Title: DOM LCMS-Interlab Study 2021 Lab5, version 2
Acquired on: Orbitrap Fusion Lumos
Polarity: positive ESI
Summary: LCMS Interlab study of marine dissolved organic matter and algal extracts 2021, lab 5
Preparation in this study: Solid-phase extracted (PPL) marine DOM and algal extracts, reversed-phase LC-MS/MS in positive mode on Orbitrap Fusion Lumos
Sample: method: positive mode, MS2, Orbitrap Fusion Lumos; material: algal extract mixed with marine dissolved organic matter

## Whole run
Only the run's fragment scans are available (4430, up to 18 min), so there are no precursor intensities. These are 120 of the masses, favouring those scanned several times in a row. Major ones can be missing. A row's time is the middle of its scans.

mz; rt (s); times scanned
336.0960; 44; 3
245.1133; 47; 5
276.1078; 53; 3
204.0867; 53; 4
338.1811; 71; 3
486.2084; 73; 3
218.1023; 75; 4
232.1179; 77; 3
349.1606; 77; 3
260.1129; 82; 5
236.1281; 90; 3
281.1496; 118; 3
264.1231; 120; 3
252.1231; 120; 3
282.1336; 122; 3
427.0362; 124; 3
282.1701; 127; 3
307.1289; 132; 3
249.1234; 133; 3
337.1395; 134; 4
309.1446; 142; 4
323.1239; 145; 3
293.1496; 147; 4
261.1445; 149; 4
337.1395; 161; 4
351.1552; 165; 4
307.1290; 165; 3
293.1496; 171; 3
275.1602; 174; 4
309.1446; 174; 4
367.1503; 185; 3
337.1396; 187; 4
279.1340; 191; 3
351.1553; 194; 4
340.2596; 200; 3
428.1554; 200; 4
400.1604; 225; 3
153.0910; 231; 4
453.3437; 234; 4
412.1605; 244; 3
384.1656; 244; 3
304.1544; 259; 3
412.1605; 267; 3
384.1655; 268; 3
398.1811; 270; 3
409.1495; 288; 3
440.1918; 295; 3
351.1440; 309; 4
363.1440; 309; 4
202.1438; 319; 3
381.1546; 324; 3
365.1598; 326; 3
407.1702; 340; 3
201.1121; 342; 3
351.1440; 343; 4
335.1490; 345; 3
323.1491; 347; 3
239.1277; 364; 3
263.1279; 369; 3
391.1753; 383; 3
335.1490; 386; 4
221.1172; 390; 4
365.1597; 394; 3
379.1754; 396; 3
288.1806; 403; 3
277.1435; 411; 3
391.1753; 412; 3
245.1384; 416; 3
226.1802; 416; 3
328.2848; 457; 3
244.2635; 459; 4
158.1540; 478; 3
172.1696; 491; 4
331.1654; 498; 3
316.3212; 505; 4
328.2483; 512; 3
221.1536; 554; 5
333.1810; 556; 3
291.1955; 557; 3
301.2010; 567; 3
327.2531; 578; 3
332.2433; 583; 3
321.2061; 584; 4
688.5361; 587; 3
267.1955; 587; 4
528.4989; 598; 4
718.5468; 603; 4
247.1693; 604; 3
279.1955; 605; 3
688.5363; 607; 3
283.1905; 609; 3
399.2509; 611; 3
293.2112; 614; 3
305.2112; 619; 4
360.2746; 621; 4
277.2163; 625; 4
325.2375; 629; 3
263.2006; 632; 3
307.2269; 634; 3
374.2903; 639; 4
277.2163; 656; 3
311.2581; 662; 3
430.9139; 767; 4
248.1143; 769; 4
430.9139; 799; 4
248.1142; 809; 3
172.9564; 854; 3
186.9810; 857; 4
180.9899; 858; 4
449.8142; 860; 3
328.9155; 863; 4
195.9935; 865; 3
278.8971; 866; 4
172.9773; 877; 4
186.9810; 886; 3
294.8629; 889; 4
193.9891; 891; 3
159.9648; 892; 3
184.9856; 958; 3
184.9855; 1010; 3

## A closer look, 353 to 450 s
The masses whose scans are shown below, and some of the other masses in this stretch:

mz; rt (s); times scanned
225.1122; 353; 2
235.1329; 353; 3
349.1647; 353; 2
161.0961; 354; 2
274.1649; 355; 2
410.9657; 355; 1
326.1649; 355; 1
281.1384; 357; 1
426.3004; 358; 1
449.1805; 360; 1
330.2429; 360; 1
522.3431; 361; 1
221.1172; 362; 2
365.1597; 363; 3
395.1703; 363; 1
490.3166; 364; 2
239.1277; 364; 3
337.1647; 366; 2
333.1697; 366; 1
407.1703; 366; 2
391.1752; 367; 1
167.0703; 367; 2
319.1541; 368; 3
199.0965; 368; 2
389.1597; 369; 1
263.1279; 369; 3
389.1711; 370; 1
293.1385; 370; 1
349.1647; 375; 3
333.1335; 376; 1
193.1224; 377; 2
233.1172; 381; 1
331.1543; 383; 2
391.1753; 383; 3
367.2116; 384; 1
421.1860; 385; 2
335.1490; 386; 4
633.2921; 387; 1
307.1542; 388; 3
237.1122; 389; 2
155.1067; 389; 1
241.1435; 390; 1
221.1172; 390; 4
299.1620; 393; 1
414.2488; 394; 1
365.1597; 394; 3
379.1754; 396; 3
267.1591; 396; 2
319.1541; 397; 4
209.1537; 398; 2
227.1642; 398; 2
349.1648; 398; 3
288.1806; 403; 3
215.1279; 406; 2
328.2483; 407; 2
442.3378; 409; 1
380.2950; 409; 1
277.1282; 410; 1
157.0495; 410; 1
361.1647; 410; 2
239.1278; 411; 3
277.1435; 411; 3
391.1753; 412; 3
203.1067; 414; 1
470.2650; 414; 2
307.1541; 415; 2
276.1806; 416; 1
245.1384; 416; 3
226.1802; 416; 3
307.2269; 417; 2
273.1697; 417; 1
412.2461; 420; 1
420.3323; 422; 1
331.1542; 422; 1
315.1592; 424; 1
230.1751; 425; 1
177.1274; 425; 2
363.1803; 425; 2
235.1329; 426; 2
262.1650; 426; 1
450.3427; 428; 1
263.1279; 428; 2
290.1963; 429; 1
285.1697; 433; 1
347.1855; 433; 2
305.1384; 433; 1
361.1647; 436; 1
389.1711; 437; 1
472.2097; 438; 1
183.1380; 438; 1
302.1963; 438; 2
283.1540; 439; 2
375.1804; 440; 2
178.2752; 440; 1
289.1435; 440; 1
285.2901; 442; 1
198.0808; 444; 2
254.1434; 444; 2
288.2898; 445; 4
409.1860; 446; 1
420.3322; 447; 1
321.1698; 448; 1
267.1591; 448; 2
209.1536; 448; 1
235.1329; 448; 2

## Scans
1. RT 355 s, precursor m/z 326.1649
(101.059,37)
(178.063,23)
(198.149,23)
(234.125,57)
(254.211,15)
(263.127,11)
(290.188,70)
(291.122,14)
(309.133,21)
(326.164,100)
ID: Mass differences fit HCl to 290.188. Small ions: 101.059 C5H9O2+. Formula: undetermined. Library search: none.

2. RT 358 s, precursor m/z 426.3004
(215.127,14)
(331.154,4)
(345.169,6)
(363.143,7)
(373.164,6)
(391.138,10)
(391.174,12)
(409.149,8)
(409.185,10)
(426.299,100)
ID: Formula: undetermined. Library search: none.

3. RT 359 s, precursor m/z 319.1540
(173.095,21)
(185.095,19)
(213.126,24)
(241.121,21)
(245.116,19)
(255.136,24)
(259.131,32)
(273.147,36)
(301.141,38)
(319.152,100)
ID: The ion is C18H23O5+. Confidence 1.00.
Peaks: 319.152 C18H23O5+ precursor; 185.095 C13H13O+; 173.095 C12H13O+

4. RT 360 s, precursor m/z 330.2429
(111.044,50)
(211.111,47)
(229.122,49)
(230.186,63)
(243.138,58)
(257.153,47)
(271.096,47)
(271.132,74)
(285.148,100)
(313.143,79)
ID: Small ions: 111.044 C6H7O2+. Formula: undetermined. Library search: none.

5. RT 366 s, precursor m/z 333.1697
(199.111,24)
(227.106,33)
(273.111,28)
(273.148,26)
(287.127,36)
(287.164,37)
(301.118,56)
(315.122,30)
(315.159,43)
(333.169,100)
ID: The ion is C19H25O5+. Confidence 0.99.
Peaks: 333.169 C19H25O5+ precursor; 315.159 C19H23O4+ loss of H2O; 287.164 C18H23O3+ loss of CH2O2; 287.127 C17H19O4+ loss of C2H6O; 273.148 C17H21O3+ loss of C2H4O2; 273.111 C16H17O4+ loss of C3H8O; 227.106 C15H15O2+; 199.111 C14H15O+

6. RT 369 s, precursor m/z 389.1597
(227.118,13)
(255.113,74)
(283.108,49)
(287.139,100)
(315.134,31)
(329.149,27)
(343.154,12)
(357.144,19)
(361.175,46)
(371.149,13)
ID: The ion is C21H25O7+. A better scan would help confirm this. Some main peaks are unassigned, so the spectrum may be mixed.

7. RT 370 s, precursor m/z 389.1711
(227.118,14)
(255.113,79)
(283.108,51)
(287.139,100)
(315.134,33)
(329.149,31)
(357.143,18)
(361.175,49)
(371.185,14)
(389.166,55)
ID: Mass differences fit CO to 361.175, CH4O to 357.143, C2H4O2 to 329.149, C6H10O5 to 227.118. Ranked ion formulas (unconfirmed): C20H25N2O6+ 0.52. If right, neutral C20H24N2O6, [M+H]+. If C20H25N2O6+: fragments: 361.175 C19H25N2O5+, 357.143 C19H21N2O5+, 329.149 C18H21N2O4+, 315.134 C17H19N2O4+, 287.139 C16H19N2O3+, 283.108 C16H15N2O3+, 255.113 C15H15N2O2+, 227.118 C14H15N2O+. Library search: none.

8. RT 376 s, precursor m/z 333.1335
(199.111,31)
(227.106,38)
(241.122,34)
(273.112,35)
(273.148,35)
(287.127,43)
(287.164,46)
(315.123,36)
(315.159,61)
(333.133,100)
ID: The ion is C18H21O6+. Confidence 1.00.
Peaks: 333.133 C18H21O6+ precursor; 315.123 C18H19O5+ loss of H2O; 287.127 C17H19O4+ loss of CH2O2; 273.112 C16H17O4+ loss of C2H4O2; 241.122 C16H17O2+ loss of C2H4O4; 227.106 C15H15O2+; 199.111 C14H15O+

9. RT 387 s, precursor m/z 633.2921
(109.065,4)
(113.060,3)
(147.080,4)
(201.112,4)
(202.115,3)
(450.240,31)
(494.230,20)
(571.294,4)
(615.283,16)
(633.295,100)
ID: Small ions: 113.060 C6H9O2+, 109.065 C7H9O+. Formula: undetermined. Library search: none.

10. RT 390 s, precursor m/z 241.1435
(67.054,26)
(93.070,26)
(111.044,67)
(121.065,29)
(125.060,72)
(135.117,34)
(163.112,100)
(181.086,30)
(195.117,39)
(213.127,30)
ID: C13H21O4+; most likely C13H20O4 as [M+H]+. No structure assigned. Confidence 0.84.
Peaks: 181.086 C10H13O3+ loss of C3H8O; 163.112 C11H15O+ loss of C2H6O3; 135.117 C10H15+; 125.060 C7H9O2+; 121.065 C8H9O+; 111.044 C6H7O2+; 93.070 C7H9+; 67.054 C5H7+

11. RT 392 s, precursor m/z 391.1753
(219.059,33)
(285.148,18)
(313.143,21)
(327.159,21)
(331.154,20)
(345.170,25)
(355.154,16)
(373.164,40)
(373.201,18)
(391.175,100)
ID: C21H27O7+; most likely C21H26O7 as [M+H]+. No structure assigned. Confidence 0.84.
Peaks: 391.175 C21H27O7+ precursor; 373.164 C21H25O6+ loss of H2O; 355.154 C21H23O5+ loss of 2 H2O; 345.170 C20H25O5+ loss of CH2O2; 331.154 C19H23O5+ loss of C2H4O2; 327.159 C20H23O4+ loss of CH2O2 + H2O; 313.143 C19H21O4+ loss of C2H6O3; 285.148 C18H21O3+

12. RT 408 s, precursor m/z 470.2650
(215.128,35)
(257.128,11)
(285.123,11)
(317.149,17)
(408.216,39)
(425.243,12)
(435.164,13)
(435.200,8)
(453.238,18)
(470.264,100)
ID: Ion formula probably C26H36N3O5+. Confidence 0.65.
Peaks: 470.264 C26H36N3O5+ precursor; 453.238 C26H33N2O5+ loss of NH3; 425.243 C25H33N2O4+ loss of CH3NO; 408.216 C25H30NO4+ loss of CH6N2O; 317.149 C17H21N2O4+; 285.123 C16H17N2O3+; 257.128 C15H17N2O2+; 215.128 C11H19O4+

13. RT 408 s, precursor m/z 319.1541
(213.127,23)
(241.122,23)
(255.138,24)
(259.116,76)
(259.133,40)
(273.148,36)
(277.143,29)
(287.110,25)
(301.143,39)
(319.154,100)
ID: The ion is C18H23O5+. Confidence 1.00.
Peaks: 319.154 C18H23O5+ precursor; 301.143 C18H21O4+ loss of H2O; 277.143 C16H21O4+ loss of C2H2O; 273.148 C17H21O3+ loss of CH2O2; 259.133 C16H19O3+ loss of C2H4O2; 255.138 C17H19O2+ loss of CH2O2 + H2O; 241.122 C16H17O2+ loss of C2H6O3; 213.127 C15H17O+

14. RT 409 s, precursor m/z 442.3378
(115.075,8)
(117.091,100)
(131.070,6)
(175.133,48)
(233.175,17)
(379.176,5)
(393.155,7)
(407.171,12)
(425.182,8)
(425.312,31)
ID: Likely PPG (7), CC(O)COC(C)COC(C)COC(C)COC(C)COC(C)COC(C)CO (C21H44O8, [M+NH4]+). Confidence 0.72. Likely class: Organooxygen compounds.
Chance of each structure for C21H44O8 [M+NH4]+: PPG (7), CC(O)COC(C)COC(C)COC(C)COC(C)COC(C)COC(C)CO 0.72; CC(O)COCC(C)OCC(C)OCC(C)OCC(C)OCC(C)OCC(C)O 0.04; not listed 0.24
Peaks: 233.175 C12H25O4+; 175.133 C9H19O3+; 131.070 C6H11O3+; 117.091 C6H13O2+; 115.075 C6H11O2+

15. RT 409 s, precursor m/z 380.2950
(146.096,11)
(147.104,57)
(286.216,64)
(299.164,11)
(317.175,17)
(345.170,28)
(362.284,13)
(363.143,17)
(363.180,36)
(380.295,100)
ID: Ion formula probably C26H38NO+. Confidence 0.79.
Peaks: 380.295 C26H38NO+ precursor; 362.284 C26H36N+ loss of H2O; 286.216 C19H28NO+ loss of C7H10; 147.104 C10H13N+•; 146.096 C10H12N+

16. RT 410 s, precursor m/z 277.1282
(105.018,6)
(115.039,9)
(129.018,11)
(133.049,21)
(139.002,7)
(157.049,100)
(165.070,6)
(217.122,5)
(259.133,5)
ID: Tentatively Triethyl citrate, CCOC(=O)CC(O)(CC(=O)OCC)C(=O)OCC (C12H20O7, [M+H]+). Confidence 0.62.
Chance of each structure for C12H20O7 [M+H]+: Triethyl citrate, CCOC(=O)CC(O)(CC(=O)OCC)C(=O)OCC 0.62; not listed 0.38
Peaks: 157.049 C7H9O4+; 133.049 C5H9O4+; 129.018 C5H5O4+; 115.039 C5H7O3+; 105.018 C3H5O4+

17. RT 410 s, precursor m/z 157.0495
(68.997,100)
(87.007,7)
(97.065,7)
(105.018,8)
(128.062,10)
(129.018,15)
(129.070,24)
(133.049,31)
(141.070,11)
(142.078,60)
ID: The ion is C7H9O4+.

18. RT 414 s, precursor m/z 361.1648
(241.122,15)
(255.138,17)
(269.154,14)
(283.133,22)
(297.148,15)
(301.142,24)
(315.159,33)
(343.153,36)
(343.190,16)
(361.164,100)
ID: C20H25O6+; most likely C20H24O6 as [M+H]+. No structure assigned. A better scan would help confirm this. Confidence 0.78.
Peaks: 361.164 C20H25O6+ precursor; 343.153 C20H23O5+ loss of H2O; 315.159 C19H23O4+ loss of CH2O2; 301.142 C18H21O4+ loss of C2H4O2; 297.148 C19H21O3+ loss of CH2O2 + H2O; 283.133 C18H19O3+ loss of C2H6O3; 269.154 C18H21O2+ loss of C2H4O4; 255.138 C17H19O2+; 241.122 C16H17O2+

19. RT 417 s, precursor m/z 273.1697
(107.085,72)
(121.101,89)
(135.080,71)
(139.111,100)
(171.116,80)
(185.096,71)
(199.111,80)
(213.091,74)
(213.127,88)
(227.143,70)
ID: C14H25O5+; most likely C14H24O5 as [M+H]+. No structure assigned. A better scan would help confirm this. Confidence 0.73.
Chance of each structure for C14H24O5 [M+H]+: 10-[(E)-4-hydroxybut-2-enoxy]-10-oxodecanoic acid, O=C(O)CCCCCCCCC(=O)OCC=CCO 0.14; not listed 0.86
Peaks: 185.096 C13H13O+; 171.116 C13H15+; 139.111 C9H15O+; 135.080 C9H11O+; 121.101 C9H13+; 107.085 C8H11+

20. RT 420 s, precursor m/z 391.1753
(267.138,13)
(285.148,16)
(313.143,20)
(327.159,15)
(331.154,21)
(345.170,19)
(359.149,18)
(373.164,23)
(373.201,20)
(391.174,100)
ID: [M+H]+ of C21H26O7; a weak lead is Salvinorin B, COC(=O)C1CC(O)C(=O)C2C1(C)CCC1C(=O)OC(c3ccoc3)CC12C or something close to it. Confidence 0.51.
Chance of each structure for C21H26O7 [M+H]+: Salvinorin B, COC(=O)C1CC(O)C(=O)C2C1(C)CCC1C(=O)OC(c3ccoc3)CC12C 0.39; COC1C(=O)C=C(C)C2CC3OC(=O)CC4C(C)C(=O)C5(O)OCC34C5C21C 0.05; COC1=C(C)C2CC(=O)OC3CC4C(C)C(O)C(=O)C(=O)C4(C)C(C1=O)C32C (in silico) 0.04; COC1=CCC2CC3OC(=O)CC4(O)C(C)=C(OC)C(=O)C(C2(C)C1=O)C34C (in silico) 0.04; not listed 0.48
Peaks: 391.174 C21H27O7+ precursor; 373.164 C21H25O6+ loss of H2O; 359.149 C20H23O6+ loss of CH4O; 345.170 C20H25O5+ loss of CH2O2; 331.154 C19H23O5+ loss of C2H4O2; 327.159 C20H23O4+ loss of CH2O2 + H2O; 313.143 C19H21O4+ loss of C2H6O3; 285.148 C18H21O3+; 267.138 C18H19O2+

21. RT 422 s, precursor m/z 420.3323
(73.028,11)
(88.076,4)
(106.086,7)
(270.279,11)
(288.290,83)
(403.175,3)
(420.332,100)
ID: Ion formula probably C22H46NO6+. Confidence 0.81.
Peaks: 420.332 C22H46NO6+ precursor; 288.290 C17H38NO2+; 270.279 C17H36NO+; 106.086 C4H12NO2+; 88.076 C4H10NO+; 73.028 C3H5O2+

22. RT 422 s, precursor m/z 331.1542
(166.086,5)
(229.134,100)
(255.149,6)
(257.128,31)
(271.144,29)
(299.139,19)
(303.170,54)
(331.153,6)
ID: The ion is C19H23O5+. A better scan would help confirm this. Some main peaks are unassigned, so the spectrum may be mixed.

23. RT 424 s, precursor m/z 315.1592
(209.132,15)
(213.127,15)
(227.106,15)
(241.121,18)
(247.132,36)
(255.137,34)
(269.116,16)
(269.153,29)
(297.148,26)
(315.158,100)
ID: The ion is C19H23O4+. Possibly formed in the source. Confidence 1.00.
Peaks: 315.158 C19H23O4+ precursor; 297.148 C19H21O3+ loss of H2O; 269.153 C18H21O2+ loss of CH2O2; 269.116 C17H17O3+ loss of C2H6O; 255.137 C17H19O2+ loss of C2H4O2; 247.132 C15H19O3+ loss of C4H4O; 241.121 C16H17O2+ loss of C3H6O2; 227.106 C15H15O2+ loss of C4H8O2; 213.127 C15H17O+; 209.132 C16H17+

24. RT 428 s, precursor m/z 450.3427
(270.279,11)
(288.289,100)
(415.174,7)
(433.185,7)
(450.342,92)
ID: C23H48NO7+; most likely C23H47NO7 as [M+H]+. No structure assigned. Confidence 0.76.
Peaks: 450.342 C23H48NO7+ precursor; 288.289 C17H38NO2+; 270.279 C17H36NO+

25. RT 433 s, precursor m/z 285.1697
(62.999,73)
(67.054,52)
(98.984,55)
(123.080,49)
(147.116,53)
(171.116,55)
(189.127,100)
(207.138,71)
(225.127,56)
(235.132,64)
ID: C15H25O5+; most likely C15H24O5 as [M+H]+. No structure assigned. Confidence 0.87.
Peaks: 235.132 C14H19O3+; 207.138 C13H19O2+ loss of C2H6O3; 189.127 C13H17O+; 171.116 C13H15+; 147.116 C11H15+; 123.080 C8H11O+; 67.054 C5H7+

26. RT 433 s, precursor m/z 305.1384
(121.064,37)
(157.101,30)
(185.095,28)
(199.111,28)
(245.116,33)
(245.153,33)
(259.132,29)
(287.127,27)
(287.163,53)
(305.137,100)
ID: The ion is C17H21O5+. Confidence 1.00.
Peaks: 305.137 C17H21O5+ precursor; 287.127 C17H19O4+ loss of H2O; 259.132 C16H19O3+ loss of CH2O2; 245.116 C15H17O3+ loss of C2H4O2; 199.111 C14H15O+; 185.095 C13H13O+; 157.101 C12H13+; 121.064 C8H9O+

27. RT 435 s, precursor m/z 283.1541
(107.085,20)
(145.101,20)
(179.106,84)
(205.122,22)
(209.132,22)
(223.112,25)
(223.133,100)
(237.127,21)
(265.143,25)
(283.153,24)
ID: C15H23O5+; most likely C15H22O5 as [M+H]+. No structure assigned. Confidence 0.89.
Peaks: 283.153 C15H23O5+ precursor; 265.143 C15H21O4+ loss of H2O; 223.133 C13H19O3+ loss of C2H4O2; 205.122 C13H17O2+ loss of C2H6O3; 179.106 C11H15O2+; 145.101 C11H13+; 107.085 C8H11+

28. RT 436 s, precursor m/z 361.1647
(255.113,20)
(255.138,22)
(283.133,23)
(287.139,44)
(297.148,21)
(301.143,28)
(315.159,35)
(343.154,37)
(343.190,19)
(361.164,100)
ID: C20H25O6+; most likely C20H24O6 as [M+H]+. No structure assigned. Confidence 0.74.
Peaks: 361.164 C20H25O6+ precursor; 343.154 C20H23O5+ loss of H2O; 315.159 C19H23O4+ loss of CH2O2; 301.143 C18H21O4+ loss of C2H4O2; 297.148 C19H21O3+ loss of CH2O2 + H2O; 283.133 C18H19O3+ loss of C2H6O3; 255.138 C17H19O2+

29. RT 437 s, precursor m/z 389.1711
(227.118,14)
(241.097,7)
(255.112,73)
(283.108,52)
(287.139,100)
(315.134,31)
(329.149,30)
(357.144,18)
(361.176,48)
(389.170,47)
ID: C20H25N2O6+; most likely C20H24N2O6 as [M+H]+. No structure assigned. Confidence 0.90.
Peaks: 389.170 C20H25N2O6+ precursor; 361.176 C19H25N2O5+ loss of CO; 357.144 C19H21N2O5+ loss of CH4O; 329.149 C18H21N2O4+ loss of C2H4O2; 315.134 C17H19N2O4+ loss of C3H6O2; 287.139 C16H19N2O3+; 283.108 C16H15N2O3+; 255.112 C15H15N2O2+; 241.097 C14H13N2O2+; 227.118 C14H15N2O+

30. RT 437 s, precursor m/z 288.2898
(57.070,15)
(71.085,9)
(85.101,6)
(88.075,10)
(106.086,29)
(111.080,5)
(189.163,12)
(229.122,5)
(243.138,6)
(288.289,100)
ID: Ion formula probably C17H38NO2+. Confidence 0.87.
Chance of each structure for C17H34O2 [M+NH4]+: Methyl hexadecanoate, CCCCCCCCCCCCCCCC(=O)OC 0.25; FA 17:0, CCCCCCCCCCCCCCCCC(=O)O 0.07; not listed 0.68
Peaks: 288.289 C17H38NO2+ precursor; 111.080 C7H11O+; 106.086 C4H12NO2+; 88.075 C4H10NO+; 85.101 C6H13+; 71.085 C5H11+; 57.070 C4H9+

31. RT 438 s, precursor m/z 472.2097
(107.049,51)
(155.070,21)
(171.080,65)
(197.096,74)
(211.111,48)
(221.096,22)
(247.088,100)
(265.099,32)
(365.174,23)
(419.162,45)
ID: Ion formula probably C23H35ClNO7+. Confidence 0.65.
Peaks: 419.162 C23H28ClO5+ loss of 2 H2O + NH3; 365.174 C20H28ClNO3+•; 265.099 C15H18ClO2+; 247.088 C15H16ClO+; 221.096 C16H13O+; 211.111 C15H15O+; 197.096 C14H13O+; 171.080 C12H11O+; 155.070 C8H11O3+; 107.049 C7H7O+

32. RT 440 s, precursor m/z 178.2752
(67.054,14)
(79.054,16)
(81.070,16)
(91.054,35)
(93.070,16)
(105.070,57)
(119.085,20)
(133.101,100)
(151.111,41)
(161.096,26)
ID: Formula: undetermined. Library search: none.

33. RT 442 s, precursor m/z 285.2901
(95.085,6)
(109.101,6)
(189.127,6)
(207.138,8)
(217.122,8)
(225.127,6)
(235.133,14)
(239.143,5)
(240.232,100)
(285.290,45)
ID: [M+H]+ of C17H36N2O; probably N-[3-(Dimethylamino)propyl]dodecanamide, CCCCCCCCCCCC(=O)NCCCN(C)C or a near isomer. Confidence 0.79.
Chance of each structure for C17H36N2O [M+H]+: N-[3-(Dimethylamino)propyl]dodecanamide, CCCCCCCCCCCC(=O)NCCCN(C)C 0.33; not listed 0.67
Peaks: 285.290 C17H37N2O+ precursor; 240.232 C15H30NO+ loss of C2H7N; 109.101 C8H13+; 95.085 C7H11+

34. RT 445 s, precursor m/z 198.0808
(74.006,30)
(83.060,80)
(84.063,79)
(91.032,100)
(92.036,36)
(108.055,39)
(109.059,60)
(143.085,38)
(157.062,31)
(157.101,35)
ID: The ion is C7H12N5S+. Some main peaks are unassigned, so the spectrum may be mixed.

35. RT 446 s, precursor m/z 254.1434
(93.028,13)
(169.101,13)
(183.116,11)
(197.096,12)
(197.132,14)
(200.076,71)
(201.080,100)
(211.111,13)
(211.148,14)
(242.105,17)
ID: Reads as calcium adduct ion (CaC12H24NO2+). Confidence 0.50.

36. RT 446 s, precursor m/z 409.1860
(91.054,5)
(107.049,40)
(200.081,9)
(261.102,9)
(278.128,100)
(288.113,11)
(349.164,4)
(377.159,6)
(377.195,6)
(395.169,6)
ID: The ion is C21H29O8+. A better scan would help confirm this.

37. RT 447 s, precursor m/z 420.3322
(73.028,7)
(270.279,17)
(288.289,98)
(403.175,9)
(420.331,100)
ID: Ion formula probably C22H46NO6+. Confidence 0.81.
Peaks: 420.331 C22H46NO6+ precursor; 288.289 C17H38NO2+; 270.279 C17H36NO+; 73.028 C3H5O2+

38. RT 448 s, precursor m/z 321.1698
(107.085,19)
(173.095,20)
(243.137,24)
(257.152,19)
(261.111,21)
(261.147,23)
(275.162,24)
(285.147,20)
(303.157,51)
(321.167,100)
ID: C18H25O5+; most likely C18H24O5 as [M+H]+. No structure assigned. Confidence 0.85.
Peaks: 321.167 C18H25O5+ precursor; 243.137 C16H19O2+ loss of C2H6O3; 173.095 C12H13O+; 107.085 C8H11+

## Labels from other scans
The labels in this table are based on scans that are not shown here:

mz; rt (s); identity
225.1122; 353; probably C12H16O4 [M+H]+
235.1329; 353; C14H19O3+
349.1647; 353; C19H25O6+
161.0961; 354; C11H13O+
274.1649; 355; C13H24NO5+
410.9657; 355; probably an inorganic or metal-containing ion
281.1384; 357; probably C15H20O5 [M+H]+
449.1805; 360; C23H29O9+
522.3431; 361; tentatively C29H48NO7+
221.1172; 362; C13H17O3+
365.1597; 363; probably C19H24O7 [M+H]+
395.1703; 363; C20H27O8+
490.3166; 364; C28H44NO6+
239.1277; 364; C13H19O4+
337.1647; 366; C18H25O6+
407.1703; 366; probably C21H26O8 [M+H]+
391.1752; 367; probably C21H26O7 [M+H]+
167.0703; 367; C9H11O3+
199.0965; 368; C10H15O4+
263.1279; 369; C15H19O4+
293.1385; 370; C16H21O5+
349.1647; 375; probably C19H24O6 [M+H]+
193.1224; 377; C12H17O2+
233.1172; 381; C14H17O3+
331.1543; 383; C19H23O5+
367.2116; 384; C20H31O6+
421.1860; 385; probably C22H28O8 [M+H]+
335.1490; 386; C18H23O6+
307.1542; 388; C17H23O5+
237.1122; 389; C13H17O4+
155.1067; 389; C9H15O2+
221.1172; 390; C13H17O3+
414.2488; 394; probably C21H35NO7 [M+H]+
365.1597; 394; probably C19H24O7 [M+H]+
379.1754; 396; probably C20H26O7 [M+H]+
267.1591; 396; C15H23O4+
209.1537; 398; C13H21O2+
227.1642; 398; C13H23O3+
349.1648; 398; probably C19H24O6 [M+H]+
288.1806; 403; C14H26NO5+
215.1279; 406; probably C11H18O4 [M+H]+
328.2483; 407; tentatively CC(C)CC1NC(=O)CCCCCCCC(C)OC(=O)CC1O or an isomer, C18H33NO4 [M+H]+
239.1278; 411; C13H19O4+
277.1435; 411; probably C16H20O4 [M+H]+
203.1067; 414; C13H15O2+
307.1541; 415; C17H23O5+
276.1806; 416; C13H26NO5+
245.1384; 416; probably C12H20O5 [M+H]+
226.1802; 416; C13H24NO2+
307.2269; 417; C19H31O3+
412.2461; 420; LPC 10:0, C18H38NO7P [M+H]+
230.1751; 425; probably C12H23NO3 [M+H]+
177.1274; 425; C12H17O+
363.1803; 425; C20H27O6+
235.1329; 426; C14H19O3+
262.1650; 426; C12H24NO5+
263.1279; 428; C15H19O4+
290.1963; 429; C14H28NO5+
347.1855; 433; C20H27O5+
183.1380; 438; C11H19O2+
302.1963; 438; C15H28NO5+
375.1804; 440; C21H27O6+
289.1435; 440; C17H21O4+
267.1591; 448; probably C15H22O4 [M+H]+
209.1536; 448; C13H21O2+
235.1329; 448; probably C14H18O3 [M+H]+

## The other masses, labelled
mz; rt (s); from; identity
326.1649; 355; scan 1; unlabelled
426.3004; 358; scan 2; unlabelled
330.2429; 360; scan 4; unlabelled
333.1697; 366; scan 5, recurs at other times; C19H25O5+ (perhaps background, or a peak's tail)
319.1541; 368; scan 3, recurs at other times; C18H23O5+ (perhaps background, or a peak's tail)
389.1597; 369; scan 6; probably C21H25O7+ (the spectrum may be mixed)
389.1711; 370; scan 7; unlabelled
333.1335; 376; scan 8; C18H21O6+
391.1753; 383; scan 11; probably C21H26O7 [M+H]+
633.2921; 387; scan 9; unlabelled
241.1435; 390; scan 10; probably C13H20O4 [M+H]+
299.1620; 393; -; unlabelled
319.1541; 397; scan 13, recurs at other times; C18H23O5+ (perhaps background, or a peak's tail)
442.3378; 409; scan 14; likely PPG (7), C21H44O8 [M+NH4]+, usually a lab contaminant
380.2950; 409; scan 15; tentatively C26H38NO+
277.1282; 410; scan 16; tentatively Triethyl citrate, C12H20O7 [M+H]+, usually a lab contaminant
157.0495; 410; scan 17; probably C7H9O4+
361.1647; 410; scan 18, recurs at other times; probably C20H24O6 [M+H]+ (perhaps background, or a peak's tail)
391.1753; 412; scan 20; tentatively Salvinorin B or an isomer, C21H26O7 [M+H]+
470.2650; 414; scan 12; tentatively C26H36N3O5+
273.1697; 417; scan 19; probably C14H24O5 [M+H]+
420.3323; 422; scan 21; tentatively C22H46NO6+
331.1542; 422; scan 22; probably C19H23O5+ (the spectrum may be mixed)
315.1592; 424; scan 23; C19H23O4+
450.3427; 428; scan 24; probably C23H47NO7 [M+H]+
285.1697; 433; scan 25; probably C15H24O5 [M+H]+
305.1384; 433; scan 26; C17H21O5+
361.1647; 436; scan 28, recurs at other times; probably C20H24O6 [M+H]+ (perhaps background, or a peak's tail)
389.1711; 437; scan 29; probably C20H24N2O6 [M+H]+
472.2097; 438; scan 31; tentatively C23H35ClNO7+
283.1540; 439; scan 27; probably C15H22O5 [M+H]+
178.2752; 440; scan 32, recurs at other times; unlabelled (perhaps background, or a peak's tail)
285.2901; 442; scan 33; likely N-[3-(Dimethylamino)propyl]dodecanamide or an isomer, C17H36N2O [M+H]+, usually a lab contaminant
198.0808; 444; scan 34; probably C7H12N5S+ (the spectrum may be mixed)
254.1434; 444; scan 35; probably a calcium adduct ion
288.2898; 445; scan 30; tentatively C17H38NO2+
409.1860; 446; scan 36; probably C21H29O8+
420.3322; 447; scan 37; tentatively C22H46NO6+
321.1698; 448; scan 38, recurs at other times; probably C18H24O5 [M+H]+ (perhaps background, or a peak's tail)